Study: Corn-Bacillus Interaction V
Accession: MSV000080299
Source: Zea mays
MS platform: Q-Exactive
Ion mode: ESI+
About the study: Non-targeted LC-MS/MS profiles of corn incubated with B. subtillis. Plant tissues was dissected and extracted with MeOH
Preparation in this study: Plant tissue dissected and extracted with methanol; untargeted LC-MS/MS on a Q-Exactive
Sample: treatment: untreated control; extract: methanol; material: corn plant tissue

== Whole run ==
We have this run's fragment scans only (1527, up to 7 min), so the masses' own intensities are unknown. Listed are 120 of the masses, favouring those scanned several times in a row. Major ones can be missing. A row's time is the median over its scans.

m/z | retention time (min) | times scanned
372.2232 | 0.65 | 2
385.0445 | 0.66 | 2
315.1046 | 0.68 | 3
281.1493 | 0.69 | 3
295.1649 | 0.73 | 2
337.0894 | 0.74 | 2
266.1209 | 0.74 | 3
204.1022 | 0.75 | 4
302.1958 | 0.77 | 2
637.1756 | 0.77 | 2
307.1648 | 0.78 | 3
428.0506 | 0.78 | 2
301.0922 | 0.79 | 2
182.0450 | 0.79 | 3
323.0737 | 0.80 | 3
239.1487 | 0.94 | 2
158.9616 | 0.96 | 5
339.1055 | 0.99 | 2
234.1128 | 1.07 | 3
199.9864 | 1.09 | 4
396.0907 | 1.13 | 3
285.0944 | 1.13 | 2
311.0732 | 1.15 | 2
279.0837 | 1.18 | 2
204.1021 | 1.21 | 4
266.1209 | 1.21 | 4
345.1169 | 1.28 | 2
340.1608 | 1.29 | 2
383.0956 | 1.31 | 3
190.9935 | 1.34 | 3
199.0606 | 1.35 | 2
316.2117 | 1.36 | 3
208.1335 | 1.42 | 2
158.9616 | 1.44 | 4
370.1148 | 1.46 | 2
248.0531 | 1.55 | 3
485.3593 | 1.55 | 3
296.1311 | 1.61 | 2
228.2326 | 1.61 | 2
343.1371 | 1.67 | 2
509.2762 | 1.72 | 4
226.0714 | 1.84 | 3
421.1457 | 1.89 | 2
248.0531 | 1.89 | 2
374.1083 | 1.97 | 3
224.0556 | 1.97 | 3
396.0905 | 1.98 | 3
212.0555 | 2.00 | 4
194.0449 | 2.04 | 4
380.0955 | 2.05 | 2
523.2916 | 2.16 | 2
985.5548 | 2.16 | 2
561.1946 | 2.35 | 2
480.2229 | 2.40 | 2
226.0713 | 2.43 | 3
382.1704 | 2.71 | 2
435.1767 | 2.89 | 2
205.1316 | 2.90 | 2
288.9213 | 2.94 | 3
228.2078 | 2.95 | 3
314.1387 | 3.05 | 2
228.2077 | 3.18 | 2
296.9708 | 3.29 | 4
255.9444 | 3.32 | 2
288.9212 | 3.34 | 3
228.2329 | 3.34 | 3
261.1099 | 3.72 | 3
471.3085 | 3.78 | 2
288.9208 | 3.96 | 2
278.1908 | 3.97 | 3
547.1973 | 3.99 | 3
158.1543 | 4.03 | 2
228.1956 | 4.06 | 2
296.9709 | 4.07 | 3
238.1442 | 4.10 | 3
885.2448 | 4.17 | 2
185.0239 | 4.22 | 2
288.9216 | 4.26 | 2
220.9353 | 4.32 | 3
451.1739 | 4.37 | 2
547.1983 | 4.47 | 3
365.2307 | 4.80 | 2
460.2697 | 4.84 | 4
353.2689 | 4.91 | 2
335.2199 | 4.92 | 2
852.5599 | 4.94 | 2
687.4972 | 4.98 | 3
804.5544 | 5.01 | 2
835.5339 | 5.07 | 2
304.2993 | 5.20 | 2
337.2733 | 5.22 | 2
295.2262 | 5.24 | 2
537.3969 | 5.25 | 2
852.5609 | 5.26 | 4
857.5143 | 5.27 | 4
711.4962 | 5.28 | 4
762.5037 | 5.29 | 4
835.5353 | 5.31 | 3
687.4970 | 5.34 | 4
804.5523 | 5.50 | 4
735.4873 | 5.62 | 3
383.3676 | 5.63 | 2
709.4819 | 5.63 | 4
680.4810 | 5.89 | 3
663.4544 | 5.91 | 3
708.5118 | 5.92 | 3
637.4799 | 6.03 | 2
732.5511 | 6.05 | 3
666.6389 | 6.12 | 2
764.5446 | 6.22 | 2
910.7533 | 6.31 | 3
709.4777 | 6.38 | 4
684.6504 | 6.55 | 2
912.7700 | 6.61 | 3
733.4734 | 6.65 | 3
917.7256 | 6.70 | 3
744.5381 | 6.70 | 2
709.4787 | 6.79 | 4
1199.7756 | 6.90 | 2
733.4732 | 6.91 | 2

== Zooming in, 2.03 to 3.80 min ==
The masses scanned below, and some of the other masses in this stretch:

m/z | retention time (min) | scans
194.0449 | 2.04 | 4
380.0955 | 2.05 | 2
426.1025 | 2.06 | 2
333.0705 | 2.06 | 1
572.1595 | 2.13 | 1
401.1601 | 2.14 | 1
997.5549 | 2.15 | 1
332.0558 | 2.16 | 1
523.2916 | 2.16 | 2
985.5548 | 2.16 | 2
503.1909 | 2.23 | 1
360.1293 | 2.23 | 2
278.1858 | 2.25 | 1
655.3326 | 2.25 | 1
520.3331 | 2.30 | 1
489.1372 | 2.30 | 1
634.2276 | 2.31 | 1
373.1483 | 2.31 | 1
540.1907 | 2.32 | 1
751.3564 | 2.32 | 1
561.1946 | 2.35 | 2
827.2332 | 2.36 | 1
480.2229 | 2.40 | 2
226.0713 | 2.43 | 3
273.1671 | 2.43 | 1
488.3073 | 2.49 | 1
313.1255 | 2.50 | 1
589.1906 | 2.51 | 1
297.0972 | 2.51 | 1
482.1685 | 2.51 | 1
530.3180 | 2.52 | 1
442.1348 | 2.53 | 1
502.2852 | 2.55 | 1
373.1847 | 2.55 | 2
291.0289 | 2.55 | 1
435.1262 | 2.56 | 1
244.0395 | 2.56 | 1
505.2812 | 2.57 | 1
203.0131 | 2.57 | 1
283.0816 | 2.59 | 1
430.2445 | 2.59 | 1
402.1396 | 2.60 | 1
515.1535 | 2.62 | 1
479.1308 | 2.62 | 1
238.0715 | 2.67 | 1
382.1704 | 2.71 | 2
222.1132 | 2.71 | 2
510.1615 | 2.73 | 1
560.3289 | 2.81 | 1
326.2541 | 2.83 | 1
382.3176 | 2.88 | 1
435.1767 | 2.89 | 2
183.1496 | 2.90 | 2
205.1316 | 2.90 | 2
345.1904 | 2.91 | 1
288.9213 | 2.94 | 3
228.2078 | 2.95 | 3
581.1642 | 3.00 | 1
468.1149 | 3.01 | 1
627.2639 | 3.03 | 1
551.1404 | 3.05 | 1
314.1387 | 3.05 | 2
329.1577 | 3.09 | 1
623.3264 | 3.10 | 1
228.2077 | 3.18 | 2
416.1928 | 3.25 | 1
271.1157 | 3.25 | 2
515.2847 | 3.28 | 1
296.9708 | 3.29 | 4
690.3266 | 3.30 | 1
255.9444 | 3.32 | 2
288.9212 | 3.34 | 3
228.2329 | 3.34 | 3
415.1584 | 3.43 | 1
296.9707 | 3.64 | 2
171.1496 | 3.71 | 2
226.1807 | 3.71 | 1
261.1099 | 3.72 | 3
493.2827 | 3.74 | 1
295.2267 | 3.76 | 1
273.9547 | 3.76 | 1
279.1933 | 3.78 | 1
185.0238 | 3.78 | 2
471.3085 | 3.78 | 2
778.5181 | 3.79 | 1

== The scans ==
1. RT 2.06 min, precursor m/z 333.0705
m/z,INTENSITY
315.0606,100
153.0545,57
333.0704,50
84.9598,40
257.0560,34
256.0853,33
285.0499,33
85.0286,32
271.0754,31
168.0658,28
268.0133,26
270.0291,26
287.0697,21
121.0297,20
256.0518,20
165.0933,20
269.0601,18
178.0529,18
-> Precursor loses H2O to 315.0606. Small ions: 168.0658 C8H10NO3+, 153.0545 C8H9O3+, 85.0286 C4H5O2+.

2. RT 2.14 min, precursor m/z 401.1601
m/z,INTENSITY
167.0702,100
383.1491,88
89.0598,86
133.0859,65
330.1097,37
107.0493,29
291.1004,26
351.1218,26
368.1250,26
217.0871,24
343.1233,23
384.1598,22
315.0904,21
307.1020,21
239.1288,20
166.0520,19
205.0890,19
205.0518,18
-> Composition C22H25O7+; not identified further. (p = 1.00).
Fragment ions:
383.1491 C22H23O6+ loss of H2O
368.1250 C21H20O6+•
351.1218 C21H19O5+
330.1097 C18H18O6+•
239.1288 C13H19O4+
167.0702 C9H11O3+
133.0859 C6H13O3+
107.0493 C7H7O+
89.0598 C4H9O2+
Candidates, with the chance of each:
syringaresinol, COc1cc(C2OCC3C(c4cc(OC)c(O)c(OC)c4)OCC23)cc(OC)c1O as [M+H-H2O]+, p=0.28
COc1cc(-c2oc(-c3cc(OC)c(O)c(OC)c3)c(C)c2C)cc(OC)c1O as [M+H]+, p=0.04
none of these, p=0.68

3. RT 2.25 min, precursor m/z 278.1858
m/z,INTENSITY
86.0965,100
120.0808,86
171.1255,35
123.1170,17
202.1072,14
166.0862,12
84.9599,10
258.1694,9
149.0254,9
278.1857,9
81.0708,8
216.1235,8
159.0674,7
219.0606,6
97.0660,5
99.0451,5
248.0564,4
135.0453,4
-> Small ions: 123.1170 C9H15+, 120.0808 C8H10N+, 86.0965 C5H12N+. Often a marker: 120.0808 (phenylalanine immonium), 86.0965 (leucine or isoleucine immonium); isomers are possible. Ranked ion formulas (unconfirmed): C15H24N3O2+, score 0.17.

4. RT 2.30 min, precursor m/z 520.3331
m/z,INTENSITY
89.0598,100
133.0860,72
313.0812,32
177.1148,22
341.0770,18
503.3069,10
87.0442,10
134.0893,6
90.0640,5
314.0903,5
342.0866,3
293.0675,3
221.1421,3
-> Composition C22H50NO12+; not identified further. (p = 0.98). Likely class: Organooxygen compounds.
Fragment ions:
503.3069 C22H47O12+ loss of NH3
177.1148 C11H15NO+•
133.0860 C6H13O3+
89.0598 C4H9O2+
87.0442 C4H7O2+

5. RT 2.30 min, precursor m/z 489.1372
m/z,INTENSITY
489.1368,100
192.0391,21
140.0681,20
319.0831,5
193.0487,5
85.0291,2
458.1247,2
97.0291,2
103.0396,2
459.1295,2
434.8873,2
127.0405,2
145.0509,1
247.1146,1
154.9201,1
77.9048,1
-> C22H26NaO11+; most likely C22H26O11 as [M+Na]+. No structure assigned. (p = 0.91).
Fragment ions:
489.1368 C22H26NaO11+ (precursor)
193.0487 C10H9O4+
192.0391 C8H9NaO4+•
103.0396 C4H7O3+
97.0291 C5H5O2+
85.0291 C4H5O2+

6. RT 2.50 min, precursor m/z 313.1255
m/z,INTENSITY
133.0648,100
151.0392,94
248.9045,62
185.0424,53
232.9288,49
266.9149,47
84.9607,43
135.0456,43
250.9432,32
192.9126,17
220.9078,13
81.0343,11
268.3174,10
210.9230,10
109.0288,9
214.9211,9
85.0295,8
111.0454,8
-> Small ions: 109.0288 C6H5O2+.

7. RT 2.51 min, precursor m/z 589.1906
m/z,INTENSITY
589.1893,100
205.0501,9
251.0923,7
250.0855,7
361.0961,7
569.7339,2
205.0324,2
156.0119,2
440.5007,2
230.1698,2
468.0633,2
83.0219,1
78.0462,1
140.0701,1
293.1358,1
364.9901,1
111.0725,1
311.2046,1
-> Ion formula probably C27H34NaO13+. A better scan would help confirm this.

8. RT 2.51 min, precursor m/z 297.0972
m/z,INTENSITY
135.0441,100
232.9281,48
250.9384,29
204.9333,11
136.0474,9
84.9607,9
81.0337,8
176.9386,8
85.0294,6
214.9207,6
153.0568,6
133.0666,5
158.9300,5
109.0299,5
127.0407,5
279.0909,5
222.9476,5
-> Ion formula probably C14H17O7+. (p = 0.63).
Fragment ions:
135.0441 C8H7O2+
85.0294 C4H5O2+
81.0337 C5H5O+

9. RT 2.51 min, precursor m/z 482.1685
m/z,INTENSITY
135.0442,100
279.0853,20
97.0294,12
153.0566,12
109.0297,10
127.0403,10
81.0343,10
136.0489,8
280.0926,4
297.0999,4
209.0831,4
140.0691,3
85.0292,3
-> C22H28NO11+; most likely C22H24O11 as [M+NH4]+. No structure assigned. (p = 0.93).
Fragment ions:
153.0566 C11H7N+•
135.0442 C8H7O2+
97.0294 C5H5O2+
81.0343 C5H5O+
Candidates for C22H24O11 [M+NH4]+, with the chance of each:
COc1ccc(C(=O)OCC2OC(Oc3ccc(C(=O)O)cc3OC)C(O)C(O)C2O)cc1 (in silico), p=0.09
COc1cc(C(=O)O)ccc1OC1OC(COC(=O)c2ccc(O)c(C)c2)C(O)C(O)C1O (in silico), p=0.03
none of these, p=0.88

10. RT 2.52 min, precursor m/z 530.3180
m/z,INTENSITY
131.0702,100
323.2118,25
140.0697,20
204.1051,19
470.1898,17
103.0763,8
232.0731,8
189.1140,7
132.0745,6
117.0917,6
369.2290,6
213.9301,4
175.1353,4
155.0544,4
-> Small ions: 131.0702 C6H11O3+, 117.0917 C6H13O2+.

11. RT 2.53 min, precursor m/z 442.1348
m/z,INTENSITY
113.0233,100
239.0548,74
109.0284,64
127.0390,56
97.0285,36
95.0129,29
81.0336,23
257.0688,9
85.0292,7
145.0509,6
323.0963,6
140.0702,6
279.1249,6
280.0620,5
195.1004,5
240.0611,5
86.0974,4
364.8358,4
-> C19H24NO11+; most likely C19H20O11 as [M+NH4]+. No structure assigned. (p = 0.92).
Fragment ions:
323.0963 C12H19O10+
239.0548 C11H11O6+
127.0390 C6H7O3+
113.0233 C5H5O3+
109.0284 C6H5O2+
97.0285 C5H5O2+
95.0129 C5H3O2+
85.0292 C4H5O2+
81.0336 C5H5O+

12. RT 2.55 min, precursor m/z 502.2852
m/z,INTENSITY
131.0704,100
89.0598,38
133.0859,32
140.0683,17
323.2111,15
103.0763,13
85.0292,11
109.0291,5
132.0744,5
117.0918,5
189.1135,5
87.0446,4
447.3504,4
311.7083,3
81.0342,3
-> C21H44NO12+; most likely C21H40O12 as [M+NH4]+. No structure assigned. (p = 0.85).
Fragment ions:
133.0859 C6H13O3+
131.0704 C6H11O3+
117.0918 C6H13O2+
109.0291 C6H5O2+
103.0763 C5H11O2+
89.0598 C4H9O2+
87.0446 C4H7O2+
85.0292 C4H5O2+

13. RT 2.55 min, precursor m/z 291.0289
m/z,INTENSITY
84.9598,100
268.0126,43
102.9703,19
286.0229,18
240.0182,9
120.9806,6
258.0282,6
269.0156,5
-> Reads as calcium adduct ion (CaC11H11N2O5+). (p = 0.65)

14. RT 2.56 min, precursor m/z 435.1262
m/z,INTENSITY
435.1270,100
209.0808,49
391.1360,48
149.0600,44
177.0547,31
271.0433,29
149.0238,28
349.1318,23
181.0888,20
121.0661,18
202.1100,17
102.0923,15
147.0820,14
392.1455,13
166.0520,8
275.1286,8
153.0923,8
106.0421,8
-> C19H24NaO10+; most likely C19H24O10 as [M+Na]+. No structure assigned. A better scan would help confirm this. (p = 0.75).
Fragment ions:
435.1270 C19H24NaO10+ (precursor)
391.1360 C18H24NaO8+ loss of CO2
275.1286 C16H19O4+
271.0433 C9H12NaO8+
209.0808 C11H13O4+
177.0547 C10H9O3+
149.0600 C9H9O2+
149.0238 C8H5O3+
106.0421 C7H6O+•
Candidates for C19H24O10 [M+Na]+, with the chance of each:
C=CCc1ccc(OC2OC(COC(=O)CC(=O)O)C(O)C(O)C2O)c(OC)c1, p=0.10
none of these, p=0.90

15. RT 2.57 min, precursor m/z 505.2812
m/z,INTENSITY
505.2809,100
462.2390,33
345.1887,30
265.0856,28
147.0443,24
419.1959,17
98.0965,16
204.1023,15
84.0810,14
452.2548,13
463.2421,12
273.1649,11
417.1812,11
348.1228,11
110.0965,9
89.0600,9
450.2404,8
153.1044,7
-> Small ions: 110.0965 C7H12N+, 98.0965 C6H12N+, 89.0600 C4H9O2+, 84.0810 C5H10N+. Often a marker: 89.0600 (polyethylene glycol unit), 84.0810 (lysine or pipecolate immonium); isomers are possible.

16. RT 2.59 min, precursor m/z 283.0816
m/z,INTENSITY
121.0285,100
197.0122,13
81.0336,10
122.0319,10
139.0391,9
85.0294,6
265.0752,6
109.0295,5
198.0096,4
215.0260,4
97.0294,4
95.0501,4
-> Composition C13H15O7+; not identified further. A better scan would help confirm this. (p = 0.92).
Fragment ions:
139.0391 C7H7O3+
121.0285 C7H5O2+
97.0294 C5H5O2+
85.0294 C4H5O2+
81.0336 C5H5O+

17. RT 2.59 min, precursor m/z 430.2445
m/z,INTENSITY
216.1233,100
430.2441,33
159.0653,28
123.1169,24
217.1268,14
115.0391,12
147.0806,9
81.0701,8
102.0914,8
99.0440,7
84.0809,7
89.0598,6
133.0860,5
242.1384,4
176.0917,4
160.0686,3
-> [M+H]+ of C21H35NO8, probably COC(=O)CCC(=O)OCCN1C(C)(C)CC(OC(=O)CCC(=O)OC)CC1(C)C. (p = 0.78). Likely class: Carboxylic acids and derivatives.
Fragment ions:
430.2441 C21H36NO8+ (precursor)
242.1384 C12H20NO4+
216.1233 C10H18NO4+
159.0653 C7H11O4+ (piece *CCOC(=O)CCC(=O)OC)
147.0806 C10H11O+
133.0860 C6H13O3+
123.1169 C9H15+
115.0391 C5H7O3+ (piece *C(=O)CCC(=O)OC)
102.0914 C5H12NO+
99.0440 C5H7O2+
89.0598 C4H9O2+ (piece *CCC(=O)OC)
84.0809 C5H10N+ tetrahydropyridinium (piperidine type)
81.0701 C6H9+
Candidates for C21H35NO8 [M+H]+, with the chance of each:
COC(=O)CCC(=O)OCCN1C(C)(C)CC(OC(=O)CCC(=O)OC)CC1(C)C, p=0.78
none of these, p=0.22

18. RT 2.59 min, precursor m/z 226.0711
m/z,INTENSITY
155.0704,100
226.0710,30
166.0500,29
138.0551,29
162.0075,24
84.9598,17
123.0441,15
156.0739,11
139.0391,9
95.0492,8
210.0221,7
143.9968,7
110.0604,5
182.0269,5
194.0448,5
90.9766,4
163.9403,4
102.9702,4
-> C10H12NO5+; most likely C10H11NO5 as [M+H]+. No structure assigned. (p = 0.81).
Fragment ions:
226.0710 C10H12NO5+ (precursor)
194.0448 C9H8NO4+ loss of CH4O
166.0500 C8H8NO3+ loss of C2H4O2
155.0704 C8H11O3+ loss of C2HNO2
139.0391 C7H7O3+ loss of C3H5NO2
138.0551 C7H8NO2+ loss of C3H4O3
123.0441 C7H7O2+
110.0604 C6H8NO+
95.0492 C6H7O+

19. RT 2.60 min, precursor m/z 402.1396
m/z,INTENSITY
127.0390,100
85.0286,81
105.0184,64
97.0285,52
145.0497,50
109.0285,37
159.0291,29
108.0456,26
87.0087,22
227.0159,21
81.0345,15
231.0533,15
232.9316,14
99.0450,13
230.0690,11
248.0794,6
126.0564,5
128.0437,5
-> C17H24NO10+; most likely C17H20O10 as [M+NH4]+. No structure assigned. (p = 0.71).
Fragment ions:
159.0291 C6H7O5+
145.0497 C6H9O4+
127.0390 C6H7O3+
109.0285 C6H5O2+
105.0184 C3H5O4+
99.0450 C5H7O2+
97.0285 C5H5O2+
87.0087 C3H3O3+
85.0286 C4H5O2+
81.0345 C5H5O+

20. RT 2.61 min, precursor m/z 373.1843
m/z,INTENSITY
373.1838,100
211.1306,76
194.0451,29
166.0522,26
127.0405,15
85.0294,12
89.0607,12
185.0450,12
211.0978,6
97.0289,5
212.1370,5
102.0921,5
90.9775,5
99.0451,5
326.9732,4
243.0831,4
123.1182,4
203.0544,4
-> Ion formula probably C16H30NaO8+. (p = 0.63).
Fragment ions:
373.1838 C16H30NaO8+ (precursor)
243.0831 C9H16NaO6+
211.1306 C10H20NaO3+
203.0544 C8H11O6+
185.0450 C8H9O5+
97.0289 C5H5O2+
89.0607 C4H9O2+
85.0294 C4H5O2+

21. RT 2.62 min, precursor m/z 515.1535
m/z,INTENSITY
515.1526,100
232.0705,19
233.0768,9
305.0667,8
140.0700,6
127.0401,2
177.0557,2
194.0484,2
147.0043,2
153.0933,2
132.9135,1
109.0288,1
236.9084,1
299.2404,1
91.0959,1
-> Ion formula probably C21H27N2O13+. This ion alone may not settle the call. (p = 0.57).
Fragment ions:
515.1526 C21H27N2O13+ (precursor)
305.0667 C15H13O7+
233.0768 C8H13N2O6+
177.0557 C10H9O3+
147.0043 C3H3N2O5+
140.0700 C7H10NO2+
109.0288 C6H5O2+

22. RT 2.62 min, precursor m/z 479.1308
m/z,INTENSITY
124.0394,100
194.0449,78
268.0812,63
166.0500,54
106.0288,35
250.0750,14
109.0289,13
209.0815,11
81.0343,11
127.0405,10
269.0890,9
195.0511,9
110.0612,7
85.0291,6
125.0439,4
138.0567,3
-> Small ions: 124.0394 C6H6NO2+, 109.0289 C6H5O2+, 85.0291 C4H5O2+.

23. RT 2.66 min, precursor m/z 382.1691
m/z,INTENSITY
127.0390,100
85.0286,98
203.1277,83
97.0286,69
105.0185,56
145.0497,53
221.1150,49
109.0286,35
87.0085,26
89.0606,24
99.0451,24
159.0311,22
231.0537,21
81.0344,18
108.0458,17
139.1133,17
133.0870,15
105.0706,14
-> Composition C15H28NO10+; not identified further. (p = 0.98).
Fragment ions:
203.1277 C10H19O4+
159.0311 C9H5NO2+•
145.0497 C6H9O4+
133.0870 C6H13O3+
127.0390 C6H7O3+
109.0286 C6H5O2+
105.0706 C8H9+
105.0185 C3H5O4+
99.0451 C5H7O2+
97.0286 C5H5O2+
89.0606 C4H9O2+
87.0085 C3H3O3+
85.0286 C4H5O2+
81.0344 C5H5O+

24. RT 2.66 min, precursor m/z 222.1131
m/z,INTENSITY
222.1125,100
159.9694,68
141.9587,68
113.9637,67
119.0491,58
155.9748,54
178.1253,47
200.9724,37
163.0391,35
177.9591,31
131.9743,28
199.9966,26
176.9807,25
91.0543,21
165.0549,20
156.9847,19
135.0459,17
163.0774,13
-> Ion formula probably C12H16NO3+. A better scan would help confirm this. Some main peaks are unassigned, so the spectrum may be mixed.

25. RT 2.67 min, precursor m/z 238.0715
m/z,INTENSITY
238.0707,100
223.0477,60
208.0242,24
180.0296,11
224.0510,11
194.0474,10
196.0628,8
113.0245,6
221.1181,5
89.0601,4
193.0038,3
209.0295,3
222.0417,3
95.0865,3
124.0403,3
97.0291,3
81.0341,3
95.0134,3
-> Ranked ion formulas (unconfirmed): C11H12NO5+, score 0.84. Top candidate: [M+H]+ of C11H11NO5. Assuming C11H12NO5+: fragments: 208.0242 C9H6NO5+, 180.0296 C8H6NO4+, 124.0403 C6H6NO2+, 97.0291 C5H5O2+, 95.0134 C5H3O2+, 81.0341 C5H5O+.

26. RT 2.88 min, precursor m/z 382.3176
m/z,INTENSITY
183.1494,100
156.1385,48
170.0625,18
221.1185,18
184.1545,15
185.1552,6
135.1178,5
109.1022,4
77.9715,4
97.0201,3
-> Composition C20H40N5O2+; not identified further. This ion alone may not settle the call. (p = 0.96).
Fragment ions:
183.1494 C10H19N2O+
156.1385 C9H18NO+
135.1178 C10H15+
109.1022 C8H13+

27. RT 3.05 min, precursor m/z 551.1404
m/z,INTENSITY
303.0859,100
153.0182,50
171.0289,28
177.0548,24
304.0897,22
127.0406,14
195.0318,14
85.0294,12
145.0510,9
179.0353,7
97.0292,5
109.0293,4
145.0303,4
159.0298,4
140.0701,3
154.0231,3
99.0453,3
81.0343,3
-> C25H27O14+; most likely C25H26O14 as [M+H]+. No structure assigned. (p = 0.96). Likely class: Flavonoids.
Fragment ions:
303.0859 C16H15O6+
177.0548 C10H9O3+
171.0289 C7H7O5+
159.0298 C6H7O5+
153.0182 C7H5O4+
109.0293 C6H5O2+
97.0292 C5H5O2+
85.0294 C4H5O2+
Candidates for C25H26O14 [M+H]+, with the chance of each:
COc1ccc(C2CC(=O)c3c(O)cc(OC4OC(COC(=O)CC(=O)O)C(O)C(O)C4O)cc3O2)cc1O (in silico), p=0.19
none of these, p=0.81

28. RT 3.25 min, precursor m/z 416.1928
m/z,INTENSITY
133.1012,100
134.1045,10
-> C19H30NO9+; most likely C19H26O9 as [M+NH4]+. No structure assigned. (p = 0.99).
Fragment ions:
133.1012 C10H13+
Candidates for C19H26O9 [M+NH4]+, with the chance of each:
CC(C)c1ccc(COC2OC(COC(=O)CC(=O)O)C(O)C(O)C2O)cc1 (in silico), p=0.16
none of these, p=0.84

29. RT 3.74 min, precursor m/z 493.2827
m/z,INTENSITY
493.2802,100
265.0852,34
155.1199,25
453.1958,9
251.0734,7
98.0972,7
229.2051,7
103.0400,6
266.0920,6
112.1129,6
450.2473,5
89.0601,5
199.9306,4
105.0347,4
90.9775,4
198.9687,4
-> Ion formula probably C28H37N4O4+. A better scan would help confirm this. (p = 0.57).
Fragment ions:
493.2802 C28H37N4O4+ (precursor)
266.0920 C15H12N3O2+
265.0852 C17H13O3+
112.1129 C7H14N+
103.0400 C4H7O3+
98.0972 C6H12N+
Candidates for C28H36N4O4 [M+H]+, with the chance of each:
O=C1C2c3cc(ccc3OC2c2ccc(O)cc2)C2CC(O)=NCCCN1CCCCNCCCN2, p=0.20
O=C1CC2NCCCCNCCCN(CCCN1)C(=O)C1c3cc2ccc3OC1c1ccc(O)cc1, p=0.04
O=C1CC2NCCCNCCCCN(CCCN1)C(=O)C=Cc1ccc(O)c(c1)Oc1ccc2cc1, p=0.04
O=C1CC2NCCCNCCCCN(CCCN1)C(=O)C1c3c(cccc32)OC1c1ccc(O)cc1, p=0.03
none of these, p=0.69

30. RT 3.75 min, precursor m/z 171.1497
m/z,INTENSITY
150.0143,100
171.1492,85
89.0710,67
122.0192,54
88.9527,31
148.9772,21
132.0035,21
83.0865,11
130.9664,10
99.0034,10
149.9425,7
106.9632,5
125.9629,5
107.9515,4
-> Ion formula probably C9H19N2O+. This spectrum alone may not be enough to confirm it. Some main peaks are unassigned, so the spectrum may be mixed.

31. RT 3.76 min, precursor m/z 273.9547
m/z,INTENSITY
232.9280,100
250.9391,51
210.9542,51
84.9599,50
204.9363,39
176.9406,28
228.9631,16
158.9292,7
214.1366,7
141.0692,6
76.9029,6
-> Reads as inorganic or metal-containing ion. (p = 0.80)

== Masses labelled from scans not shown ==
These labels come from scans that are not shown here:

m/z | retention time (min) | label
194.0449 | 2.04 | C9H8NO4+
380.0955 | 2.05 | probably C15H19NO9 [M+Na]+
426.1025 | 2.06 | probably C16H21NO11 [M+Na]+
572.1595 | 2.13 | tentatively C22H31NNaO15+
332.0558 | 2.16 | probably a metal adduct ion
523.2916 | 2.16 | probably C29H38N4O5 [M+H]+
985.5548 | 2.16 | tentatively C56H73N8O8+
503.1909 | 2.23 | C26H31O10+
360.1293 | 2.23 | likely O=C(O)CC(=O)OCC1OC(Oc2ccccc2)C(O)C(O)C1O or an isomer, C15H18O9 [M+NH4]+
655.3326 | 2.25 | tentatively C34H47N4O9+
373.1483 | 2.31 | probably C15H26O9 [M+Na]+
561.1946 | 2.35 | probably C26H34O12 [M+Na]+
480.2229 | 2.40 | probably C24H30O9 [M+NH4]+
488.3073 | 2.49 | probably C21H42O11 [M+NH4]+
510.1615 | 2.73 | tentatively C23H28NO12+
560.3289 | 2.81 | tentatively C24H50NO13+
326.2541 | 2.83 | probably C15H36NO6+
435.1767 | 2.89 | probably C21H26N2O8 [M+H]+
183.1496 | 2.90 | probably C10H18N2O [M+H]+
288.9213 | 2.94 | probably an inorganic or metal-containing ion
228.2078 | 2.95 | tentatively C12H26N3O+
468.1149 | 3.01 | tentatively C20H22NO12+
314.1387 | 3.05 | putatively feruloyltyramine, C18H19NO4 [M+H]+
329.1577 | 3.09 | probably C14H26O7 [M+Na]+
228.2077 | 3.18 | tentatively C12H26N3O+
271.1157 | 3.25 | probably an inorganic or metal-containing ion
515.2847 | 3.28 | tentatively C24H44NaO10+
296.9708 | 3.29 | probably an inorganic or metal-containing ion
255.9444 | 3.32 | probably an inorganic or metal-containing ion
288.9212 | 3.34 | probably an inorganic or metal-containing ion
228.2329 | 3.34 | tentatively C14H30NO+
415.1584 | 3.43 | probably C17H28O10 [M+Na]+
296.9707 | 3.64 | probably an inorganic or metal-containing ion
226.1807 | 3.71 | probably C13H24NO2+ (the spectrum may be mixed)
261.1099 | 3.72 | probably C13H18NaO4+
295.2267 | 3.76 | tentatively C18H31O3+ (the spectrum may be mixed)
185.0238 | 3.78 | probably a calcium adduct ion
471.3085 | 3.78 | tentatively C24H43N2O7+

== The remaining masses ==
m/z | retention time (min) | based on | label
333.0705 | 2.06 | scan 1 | unassigned
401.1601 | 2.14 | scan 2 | C22H25O7+
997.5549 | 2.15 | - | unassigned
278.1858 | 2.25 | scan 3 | unassigned
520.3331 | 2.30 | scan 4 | C22H50NO12+
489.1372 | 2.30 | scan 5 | probably C22H26O11 [M+Na]+
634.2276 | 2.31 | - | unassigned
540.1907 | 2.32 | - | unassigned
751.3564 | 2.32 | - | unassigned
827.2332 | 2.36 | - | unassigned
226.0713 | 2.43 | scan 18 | probably C10H11NO5 [M+H]+
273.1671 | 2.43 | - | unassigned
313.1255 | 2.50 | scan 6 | unassigned
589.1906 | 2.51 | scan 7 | tentatively C27H34NaO13+
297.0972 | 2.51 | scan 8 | tentatively C14H17O7+
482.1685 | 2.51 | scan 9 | probably C22H24O11 [M+NH4]+
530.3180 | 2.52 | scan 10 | unassigned
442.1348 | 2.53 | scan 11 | probably C19H20O11 [M+NH4]+
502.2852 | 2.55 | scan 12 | probably C21H40O12 [M+NH4]+
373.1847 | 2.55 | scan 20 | tentatively C16H30NaO8+
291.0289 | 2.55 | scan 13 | probably a calcium adduct ion
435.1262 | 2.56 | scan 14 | probably C19H24O10 [M+Na]+
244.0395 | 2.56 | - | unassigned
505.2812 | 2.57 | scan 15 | unassigned
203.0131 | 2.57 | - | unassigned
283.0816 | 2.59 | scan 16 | probably C13H15O7+
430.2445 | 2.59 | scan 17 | likely COC(=O)CCC(=O)OCCN1C(C)(C)CC(OC(=O)CCC(=O)OC)CC1(C)C, C21H35NO8 [M+H]+, usually a lab contaminant
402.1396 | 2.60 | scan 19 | probably C17H20O10 [M+NH4]+
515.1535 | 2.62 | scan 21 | tentatively C21H27N2O13+
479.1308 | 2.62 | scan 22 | unassigned
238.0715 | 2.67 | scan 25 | unassigned
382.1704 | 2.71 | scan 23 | C15H28NO10+
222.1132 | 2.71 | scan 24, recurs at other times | tentatively C12H16NO3+ (the spectrum may be mixed) (perhaps background, or a peak's tail)
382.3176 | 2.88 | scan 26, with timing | probably [2M+NH4]+ of the molecule that gives 183.1496 (C10H18N2O)
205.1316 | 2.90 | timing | probably [M+Na]+ of the molecule that gives 183.1496 (C10H18N2O)
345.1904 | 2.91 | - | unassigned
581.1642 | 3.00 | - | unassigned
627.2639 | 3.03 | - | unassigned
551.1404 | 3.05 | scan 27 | probably C25H26O14 [M+H]+
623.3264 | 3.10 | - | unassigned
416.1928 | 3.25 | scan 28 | probably C19H26O9 [M+NH4]+
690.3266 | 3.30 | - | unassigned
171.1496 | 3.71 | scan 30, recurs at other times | tentatively C9H19N2O+ (the spectrum may be mixed) (perhaps background, or a peak's tail)
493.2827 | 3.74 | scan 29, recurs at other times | tentatively C28H37N4O4+ (perhaps background, or a peak's tail)
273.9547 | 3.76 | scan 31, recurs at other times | probably an inorganic or metal-containing ion (perhaps background, or a peak's tail)
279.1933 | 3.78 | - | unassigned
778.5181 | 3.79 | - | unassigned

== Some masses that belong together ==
- At 2.90 min, 3 masses probably come from one molecule, C10H18N2O: 183.1496 [M+H]+, 205.1316 [M+Na]+ and 382.3176 [2M+NH4]+.